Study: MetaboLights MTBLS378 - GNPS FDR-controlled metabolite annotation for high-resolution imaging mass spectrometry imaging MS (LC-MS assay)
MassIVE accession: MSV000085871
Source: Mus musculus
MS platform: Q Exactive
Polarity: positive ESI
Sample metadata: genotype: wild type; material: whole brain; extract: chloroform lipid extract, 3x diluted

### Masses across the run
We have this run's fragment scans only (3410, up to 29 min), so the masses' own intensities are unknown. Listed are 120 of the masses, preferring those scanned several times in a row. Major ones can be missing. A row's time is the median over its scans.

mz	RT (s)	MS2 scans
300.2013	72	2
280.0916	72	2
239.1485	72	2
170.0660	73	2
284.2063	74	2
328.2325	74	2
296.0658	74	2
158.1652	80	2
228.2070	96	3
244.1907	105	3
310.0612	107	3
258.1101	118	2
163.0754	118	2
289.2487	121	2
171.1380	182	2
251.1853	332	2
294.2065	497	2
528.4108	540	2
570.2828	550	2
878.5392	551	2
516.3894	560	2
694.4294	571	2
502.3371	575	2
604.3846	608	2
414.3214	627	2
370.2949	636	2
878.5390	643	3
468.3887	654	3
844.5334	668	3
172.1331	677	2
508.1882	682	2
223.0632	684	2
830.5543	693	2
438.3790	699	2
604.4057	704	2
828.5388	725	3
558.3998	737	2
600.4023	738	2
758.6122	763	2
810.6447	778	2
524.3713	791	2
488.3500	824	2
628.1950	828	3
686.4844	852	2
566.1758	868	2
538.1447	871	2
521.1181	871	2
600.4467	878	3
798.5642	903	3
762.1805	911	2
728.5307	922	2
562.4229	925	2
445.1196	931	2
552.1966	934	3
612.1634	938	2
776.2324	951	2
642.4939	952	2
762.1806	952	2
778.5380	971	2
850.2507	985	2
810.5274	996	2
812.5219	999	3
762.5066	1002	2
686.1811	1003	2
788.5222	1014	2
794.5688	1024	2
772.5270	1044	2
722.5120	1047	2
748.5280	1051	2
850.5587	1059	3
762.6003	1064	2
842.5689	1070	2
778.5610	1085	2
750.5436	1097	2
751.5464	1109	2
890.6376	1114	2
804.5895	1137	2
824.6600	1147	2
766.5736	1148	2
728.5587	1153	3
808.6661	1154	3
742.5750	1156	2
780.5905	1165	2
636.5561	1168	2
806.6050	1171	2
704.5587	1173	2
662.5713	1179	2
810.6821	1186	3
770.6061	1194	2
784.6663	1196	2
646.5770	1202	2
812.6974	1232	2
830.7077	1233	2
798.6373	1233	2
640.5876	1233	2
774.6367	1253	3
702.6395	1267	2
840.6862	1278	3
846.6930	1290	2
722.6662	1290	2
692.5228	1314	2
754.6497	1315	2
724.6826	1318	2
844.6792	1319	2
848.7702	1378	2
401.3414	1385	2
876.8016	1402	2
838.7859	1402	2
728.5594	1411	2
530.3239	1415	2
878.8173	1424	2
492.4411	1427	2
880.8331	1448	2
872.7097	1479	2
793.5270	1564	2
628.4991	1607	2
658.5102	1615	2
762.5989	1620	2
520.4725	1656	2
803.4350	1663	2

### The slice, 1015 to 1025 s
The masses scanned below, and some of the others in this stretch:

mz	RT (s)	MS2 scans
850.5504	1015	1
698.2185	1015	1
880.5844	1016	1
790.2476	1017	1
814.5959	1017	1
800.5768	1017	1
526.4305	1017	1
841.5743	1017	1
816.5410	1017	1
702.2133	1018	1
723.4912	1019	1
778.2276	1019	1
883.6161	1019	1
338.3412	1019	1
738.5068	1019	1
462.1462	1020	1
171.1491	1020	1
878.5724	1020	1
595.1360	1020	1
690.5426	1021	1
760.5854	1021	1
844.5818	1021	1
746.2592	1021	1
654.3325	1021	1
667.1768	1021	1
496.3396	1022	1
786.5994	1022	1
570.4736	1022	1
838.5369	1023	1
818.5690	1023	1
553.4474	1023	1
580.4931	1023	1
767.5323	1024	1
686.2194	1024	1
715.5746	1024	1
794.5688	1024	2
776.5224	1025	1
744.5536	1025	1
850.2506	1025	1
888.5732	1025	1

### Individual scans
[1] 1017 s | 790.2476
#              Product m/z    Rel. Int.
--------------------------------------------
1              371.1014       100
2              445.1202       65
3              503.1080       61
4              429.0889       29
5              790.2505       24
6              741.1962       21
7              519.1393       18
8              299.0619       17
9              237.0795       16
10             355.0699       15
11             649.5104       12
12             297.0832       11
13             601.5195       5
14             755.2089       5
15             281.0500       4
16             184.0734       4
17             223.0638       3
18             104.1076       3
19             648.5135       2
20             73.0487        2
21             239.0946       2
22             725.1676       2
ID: Reads as siloxane background ion. (p = 0.95)

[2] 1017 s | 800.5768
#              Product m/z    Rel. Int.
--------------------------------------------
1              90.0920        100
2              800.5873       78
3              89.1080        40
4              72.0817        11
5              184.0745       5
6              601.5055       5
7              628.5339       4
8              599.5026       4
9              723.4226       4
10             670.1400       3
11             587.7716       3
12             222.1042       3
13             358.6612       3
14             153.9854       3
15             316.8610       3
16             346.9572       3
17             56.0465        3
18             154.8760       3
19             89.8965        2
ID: By mass alone: 90.0920 C4H12NO+, 89.1080 C4H13N2+, 72.0817 C4H10N+.

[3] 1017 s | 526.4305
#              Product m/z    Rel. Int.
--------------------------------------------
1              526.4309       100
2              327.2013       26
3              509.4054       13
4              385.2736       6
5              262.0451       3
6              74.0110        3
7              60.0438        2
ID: Losses from the precursor: NH3 to 509.4054. Likely formula C27H56O8 ([M+NH4]+, ion C27H60NO8+). A better scan would help confirm this. (p = 0.91).
Chance of each structure for C27H56O8 [M+NH4]+: CCCCCCCCCCCCCOCCOCCOCCOCCOCCOCCOCCO: 0.17; CCCCCCCCCCCC(C)OCCOCCOCCOCCOCCOCCOCCO (in silico): 0.09; other: 0.74

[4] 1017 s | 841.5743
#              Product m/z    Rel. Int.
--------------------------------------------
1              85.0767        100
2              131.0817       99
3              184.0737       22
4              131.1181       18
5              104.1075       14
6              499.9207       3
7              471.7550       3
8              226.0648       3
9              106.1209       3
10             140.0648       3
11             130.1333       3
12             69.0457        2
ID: By mass alone: 104.1075 C5H14NO+, 85.0767 C4H9N2+.

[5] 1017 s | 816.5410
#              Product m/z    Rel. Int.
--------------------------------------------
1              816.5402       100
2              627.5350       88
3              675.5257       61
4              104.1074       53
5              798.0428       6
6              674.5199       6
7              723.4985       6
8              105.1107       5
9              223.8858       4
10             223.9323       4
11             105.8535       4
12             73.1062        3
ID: Losses from the precursor: C2H8NO4P to 675.5257. By mass alone: 104.1074 C5H14NO+. Possible markers: 104.1074 (choline).

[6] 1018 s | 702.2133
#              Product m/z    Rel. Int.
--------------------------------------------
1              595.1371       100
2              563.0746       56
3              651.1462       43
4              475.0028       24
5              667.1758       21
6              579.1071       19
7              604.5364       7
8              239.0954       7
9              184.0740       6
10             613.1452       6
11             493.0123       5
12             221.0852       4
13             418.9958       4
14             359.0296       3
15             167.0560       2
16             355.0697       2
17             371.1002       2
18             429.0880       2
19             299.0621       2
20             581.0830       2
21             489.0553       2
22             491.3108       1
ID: Reads as siloxane background ion. A better scan would help confirm this. (p = 0.93)

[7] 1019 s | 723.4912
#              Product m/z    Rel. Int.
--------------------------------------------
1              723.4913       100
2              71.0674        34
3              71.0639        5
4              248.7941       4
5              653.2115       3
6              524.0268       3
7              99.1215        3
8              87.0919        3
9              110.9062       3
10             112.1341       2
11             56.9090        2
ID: Composition C39H73NaO8P+; not identified further. A better scan would help confirm this.

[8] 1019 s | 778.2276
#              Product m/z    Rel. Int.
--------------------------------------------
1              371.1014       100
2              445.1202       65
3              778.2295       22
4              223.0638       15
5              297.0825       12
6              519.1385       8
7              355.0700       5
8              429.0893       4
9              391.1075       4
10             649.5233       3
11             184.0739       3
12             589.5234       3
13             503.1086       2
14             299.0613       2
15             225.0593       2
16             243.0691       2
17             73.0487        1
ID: Reads as siloxane background ion. (p = 0.95)

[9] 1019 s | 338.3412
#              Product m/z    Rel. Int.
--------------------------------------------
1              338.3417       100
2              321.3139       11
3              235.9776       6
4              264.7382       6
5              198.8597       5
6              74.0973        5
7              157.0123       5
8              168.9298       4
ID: Losses from the precursor: NH3 to 321.3139. Tentatively the lipid FA 22:1 amide (C22H43NO, [M+H]+).

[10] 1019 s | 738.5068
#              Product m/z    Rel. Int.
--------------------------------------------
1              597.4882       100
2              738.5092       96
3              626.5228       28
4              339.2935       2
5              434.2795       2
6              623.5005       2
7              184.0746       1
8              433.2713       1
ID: [M+H]+ of PE 36:5, C41H72NO8P (rule-based lipid annotation).

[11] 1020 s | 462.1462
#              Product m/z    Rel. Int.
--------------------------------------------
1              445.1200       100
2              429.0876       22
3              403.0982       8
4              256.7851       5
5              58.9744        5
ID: Reads as siloxane background ion. A better scan would help confirm this. (p = 0.92)

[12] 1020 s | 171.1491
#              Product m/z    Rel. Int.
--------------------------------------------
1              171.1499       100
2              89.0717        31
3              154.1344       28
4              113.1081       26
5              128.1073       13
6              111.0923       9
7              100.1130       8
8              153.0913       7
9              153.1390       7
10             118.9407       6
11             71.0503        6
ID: Losses from the precursor: H2O to 153.1390. Likely formula C9H18N2O ([M+H]+, ion C9H19N2O+). (p = 0.83)

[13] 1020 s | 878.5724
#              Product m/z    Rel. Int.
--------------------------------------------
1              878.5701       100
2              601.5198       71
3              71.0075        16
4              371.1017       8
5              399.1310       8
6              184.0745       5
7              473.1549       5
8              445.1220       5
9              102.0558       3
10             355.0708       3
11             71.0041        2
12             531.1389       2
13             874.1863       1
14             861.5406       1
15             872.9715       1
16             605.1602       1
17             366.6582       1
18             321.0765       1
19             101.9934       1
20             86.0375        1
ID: Level 3: PI 36:3 | C45H81O13P | [M+NH4]+.

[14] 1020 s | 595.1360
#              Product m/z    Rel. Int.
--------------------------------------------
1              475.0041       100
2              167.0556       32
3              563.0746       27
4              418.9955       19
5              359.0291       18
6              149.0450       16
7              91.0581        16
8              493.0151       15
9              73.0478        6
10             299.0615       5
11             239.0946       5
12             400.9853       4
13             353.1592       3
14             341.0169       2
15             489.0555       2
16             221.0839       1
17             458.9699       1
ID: Reads as siloxane background ion. (p = 0.95)

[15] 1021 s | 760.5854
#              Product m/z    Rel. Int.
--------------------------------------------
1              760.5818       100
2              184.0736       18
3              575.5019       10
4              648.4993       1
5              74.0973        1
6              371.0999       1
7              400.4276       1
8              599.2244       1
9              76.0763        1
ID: Fragments are those of a phosphatidylcholine. Mass fits PC 34:1, C42H82NO8P, as [M+H]+.

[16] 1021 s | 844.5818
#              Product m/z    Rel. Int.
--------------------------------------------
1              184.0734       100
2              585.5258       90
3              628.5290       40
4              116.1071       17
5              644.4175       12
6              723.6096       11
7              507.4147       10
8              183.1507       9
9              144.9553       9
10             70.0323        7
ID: Formula only (level 4): ion C49H83NO8P+; adduct uncertain.

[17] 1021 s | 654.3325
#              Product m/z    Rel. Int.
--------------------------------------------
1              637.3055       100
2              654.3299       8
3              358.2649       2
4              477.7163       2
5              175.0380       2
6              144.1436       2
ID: Losses from the precursor: NH3 to 637.3055. Likely formula C33H50O8P2 ([M+NH4]+, ion C33H54NO8P2+). A better scan would help confirm this. (p = 0.74).
Chance of each structure for C33H50O8P2 [M+NH4]+: CC(C)(C)c1ccc(OP2(=O)OCC3(CO2)COP(=O)(Oc2ccc(C(C)(C)C)cc2C(C)(C)C)OC3)c(C(C)(C)C)c1: 0.32; CC(C)(C)c1cccc(C(C)(C)C)c1OP1(=O)OCC2(CO1)COP(=O)(Oc1c(C(C)(C)C)cccc1C(C)(C)C)OC2 (in silico): 0.04; other: 0.64

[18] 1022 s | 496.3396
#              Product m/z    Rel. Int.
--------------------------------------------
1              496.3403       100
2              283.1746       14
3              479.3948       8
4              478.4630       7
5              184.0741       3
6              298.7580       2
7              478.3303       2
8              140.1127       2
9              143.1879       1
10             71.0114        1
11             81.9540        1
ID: Losses from the precursor: H2O to 478.3303. Composition C24H51NO7P+; not identified further. A better scan would help confirm this.

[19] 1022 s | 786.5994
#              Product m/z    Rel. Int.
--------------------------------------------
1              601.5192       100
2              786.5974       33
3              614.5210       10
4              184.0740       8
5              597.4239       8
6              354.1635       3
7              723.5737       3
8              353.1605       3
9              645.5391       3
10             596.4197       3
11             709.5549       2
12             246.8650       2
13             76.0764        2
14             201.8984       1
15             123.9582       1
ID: Ion formula probably C44H85NO8P+. (p = 0.79)

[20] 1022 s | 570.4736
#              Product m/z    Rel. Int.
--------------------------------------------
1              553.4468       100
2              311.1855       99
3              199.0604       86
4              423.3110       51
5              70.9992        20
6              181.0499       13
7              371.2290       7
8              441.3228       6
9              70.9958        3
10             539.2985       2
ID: Losses from the precursor: NH3 to 553.4468. Likely formula C33H60O6 ([M+NH4]+, ion C33H64NO6+). A better scan would help confirm this. (p = 0.86).
Chance of each structure for C33H60O6 [M+NH4]+: tris(2-ethylhexyl) cyclohexane-1,2,4-tricarboxylate, CCCCC(CC)COC(=O)C1CCC(C(=O)OCC(CC)CCCC)C(C(=O)OCC(CC)CCCC)C1: 0.15; tris(2-ethylhexyl) cyclohexane-1,2,3-tricarboxylate, CCCCC(CC)COC(=O)C1CCCC(C(=O)OCC(CC)CCCC)C1C(=O)OCC(CC)CCCC: 0.04; tris(2-ethylhexyl) cyclohexane-1,3,5-tricarboxylate, CCCCC(CC)COC(=O)C1CC(C(=O)OCC(CC)CCCC)CC(C(=O)OCC(CC)CCCC)C1: 0.04; tris(6-methylheptyl) cyclohexane-1,2,4-tricarboxylate, CC(C)CCCCCOC(=O)C1CCC(C(=O)OCCCCCC(C)C)C(C(=O)OCCCCCC(C)C)C1: 0.03; trioctyl cyclohexane-1,2,4-tricarboxylate, CCCCCCCCOC(=O)C1CCC(C(=O)OCCCCCCCC)C(C(=O)OCCCCCCCC)C1: 0.03; other: 0.71

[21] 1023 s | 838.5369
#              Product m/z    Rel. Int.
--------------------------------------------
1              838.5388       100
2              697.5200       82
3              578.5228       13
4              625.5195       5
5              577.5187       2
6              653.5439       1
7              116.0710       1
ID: PE 44:11, C49H76NO8P, [M+H]+; phosphatidylethanolamine by its class-specific fragments. Only the total of carbons and double bonds is known.

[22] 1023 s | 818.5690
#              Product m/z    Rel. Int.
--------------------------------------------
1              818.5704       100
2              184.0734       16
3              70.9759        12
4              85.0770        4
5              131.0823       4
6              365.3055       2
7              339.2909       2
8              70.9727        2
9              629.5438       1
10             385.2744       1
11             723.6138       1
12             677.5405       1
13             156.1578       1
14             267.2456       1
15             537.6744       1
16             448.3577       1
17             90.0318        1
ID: Ion formula probably C47H81NO8P+. (p = 0.79)

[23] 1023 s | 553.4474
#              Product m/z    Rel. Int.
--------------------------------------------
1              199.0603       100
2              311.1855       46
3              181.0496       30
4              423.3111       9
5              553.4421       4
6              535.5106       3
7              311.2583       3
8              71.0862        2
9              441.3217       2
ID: Appears at about the same time as scan 20, and the two masses fit one molecule, C33H60O6, as [M+NH4]+ there and [M+H]+ here. So this ion is probably C33H61O6+.
Chance of each structure for C33H60O6 [M+H]+: tris(2-ethylhexyl) cyclohexane-1,2,4-tricarboxylate, CCCCC(CC)COC(=O)C1CCC(C(=O)OCC(CC)CCCC)C(C(=O)OCC(CC)CCCC)C1: 0.18; tris(2-ethylhexyl) cyclohexane-1,2,3-tricarboxylate, CCCCC(CC)COC(=O)C1CCCC(C(=O)OCC(CC)CCCC)C1C(=O)OCC(CC)CCCC: 0.06; trioctyl cyclohexane-1,3,5-tricarboxylate, CCCCCCCCOC(=O)C1CC(C(=O)OCCCCCCCC)CC(C(=O)OCCCCCCCC)C1: 0.04; tris(2-ethylhexyl) cyclohexane-1,3,5-tricarboxylate, CCCCC(CC)COC(=O)C1CC(C(=O)OCC(CC)CCCC)CC(C(=O)OCC(CC)CCCC)C1: 0.04; tris(6-methylheptyl) cyclohexane-1,3,5-tricarboxylate, CC(C)CCCCCOC(=O)C1CC(C(=O)OCCCCCC(C)C)CC(C(=O)OCCCCCC(C)C)C1: 0.03; other: 0.65

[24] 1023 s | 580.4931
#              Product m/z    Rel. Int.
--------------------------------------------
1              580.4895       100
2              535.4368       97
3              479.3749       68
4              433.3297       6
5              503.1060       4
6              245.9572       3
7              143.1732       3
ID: Losses from the precursor: C2H7N to 535.4368. Candidate ion formulas, none certain: C35H66NO5+, score 0.37.

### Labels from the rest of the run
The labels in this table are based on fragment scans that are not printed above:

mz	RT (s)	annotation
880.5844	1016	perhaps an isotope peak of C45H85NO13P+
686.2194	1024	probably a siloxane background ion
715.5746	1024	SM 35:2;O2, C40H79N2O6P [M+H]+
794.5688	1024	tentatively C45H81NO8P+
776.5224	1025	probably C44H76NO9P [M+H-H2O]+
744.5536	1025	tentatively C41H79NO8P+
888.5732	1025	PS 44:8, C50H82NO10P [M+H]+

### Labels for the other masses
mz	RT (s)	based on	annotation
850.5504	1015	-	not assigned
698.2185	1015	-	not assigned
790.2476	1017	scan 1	probably a siloxane background ion
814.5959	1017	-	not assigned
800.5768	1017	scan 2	not assigned
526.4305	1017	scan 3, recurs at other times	probably C27H56O8 [M+NH4]+ (perhaps background, or a peak's tail)
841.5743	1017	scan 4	not assigned
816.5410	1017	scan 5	not assigned
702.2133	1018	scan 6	probably a siloxane background ion
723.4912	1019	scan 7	probably C39H73NaO8P+
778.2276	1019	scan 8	probably a siloxane background ion
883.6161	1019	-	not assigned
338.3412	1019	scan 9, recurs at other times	tentatively FA 22:1 amide, C22H43NO [M+H]+, usually a lab contaminant (perhaps background, or a peak's tail)
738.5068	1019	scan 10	PE 36:5, C41H72NO8P [M+H]+
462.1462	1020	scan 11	probably a siloxane background ion
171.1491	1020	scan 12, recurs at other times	probably C9H18N2O [M+H]+ (perhaps background, or a peak's tail)
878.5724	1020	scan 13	PI 36:3, C45H81O13P [M+NH4]+
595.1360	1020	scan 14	probably a siloxane background ion
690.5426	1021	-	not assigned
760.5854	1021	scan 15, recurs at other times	PC 34:1, C42H82NO8P [M+H]+ (perhaps background, or a peak's tail)
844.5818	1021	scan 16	C49H83NO8P+
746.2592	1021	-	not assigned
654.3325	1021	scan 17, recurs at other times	probably C33H50O8P2 [M+NH4]+ (perhaps background, or a peak's tail)
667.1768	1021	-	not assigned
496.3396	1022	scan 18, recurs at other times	probably C24H51NO7P+ (perhaps background, or a peak's tail)
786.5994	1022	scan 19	tentatively C44H85NO8P+
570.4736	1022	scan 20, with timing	probably [M+NH4]+ of the molecule that gives 553.4474 (C33H60O6)
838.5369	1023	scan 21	PE 44:11, C49H76NO8P [M+H]+
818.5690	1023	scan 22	tentatively C47H81NO8P+
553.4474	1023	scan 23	probably C33H60O6 [M+H]+
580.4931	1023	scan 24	not assigned
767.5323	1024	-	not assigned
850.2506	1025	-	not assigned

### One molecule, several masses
- At 1023 s, 2 masses probably come from one molecule, C33H60O6: 553.4474 [M+H]+ and 570.4736 [M+NH4]+.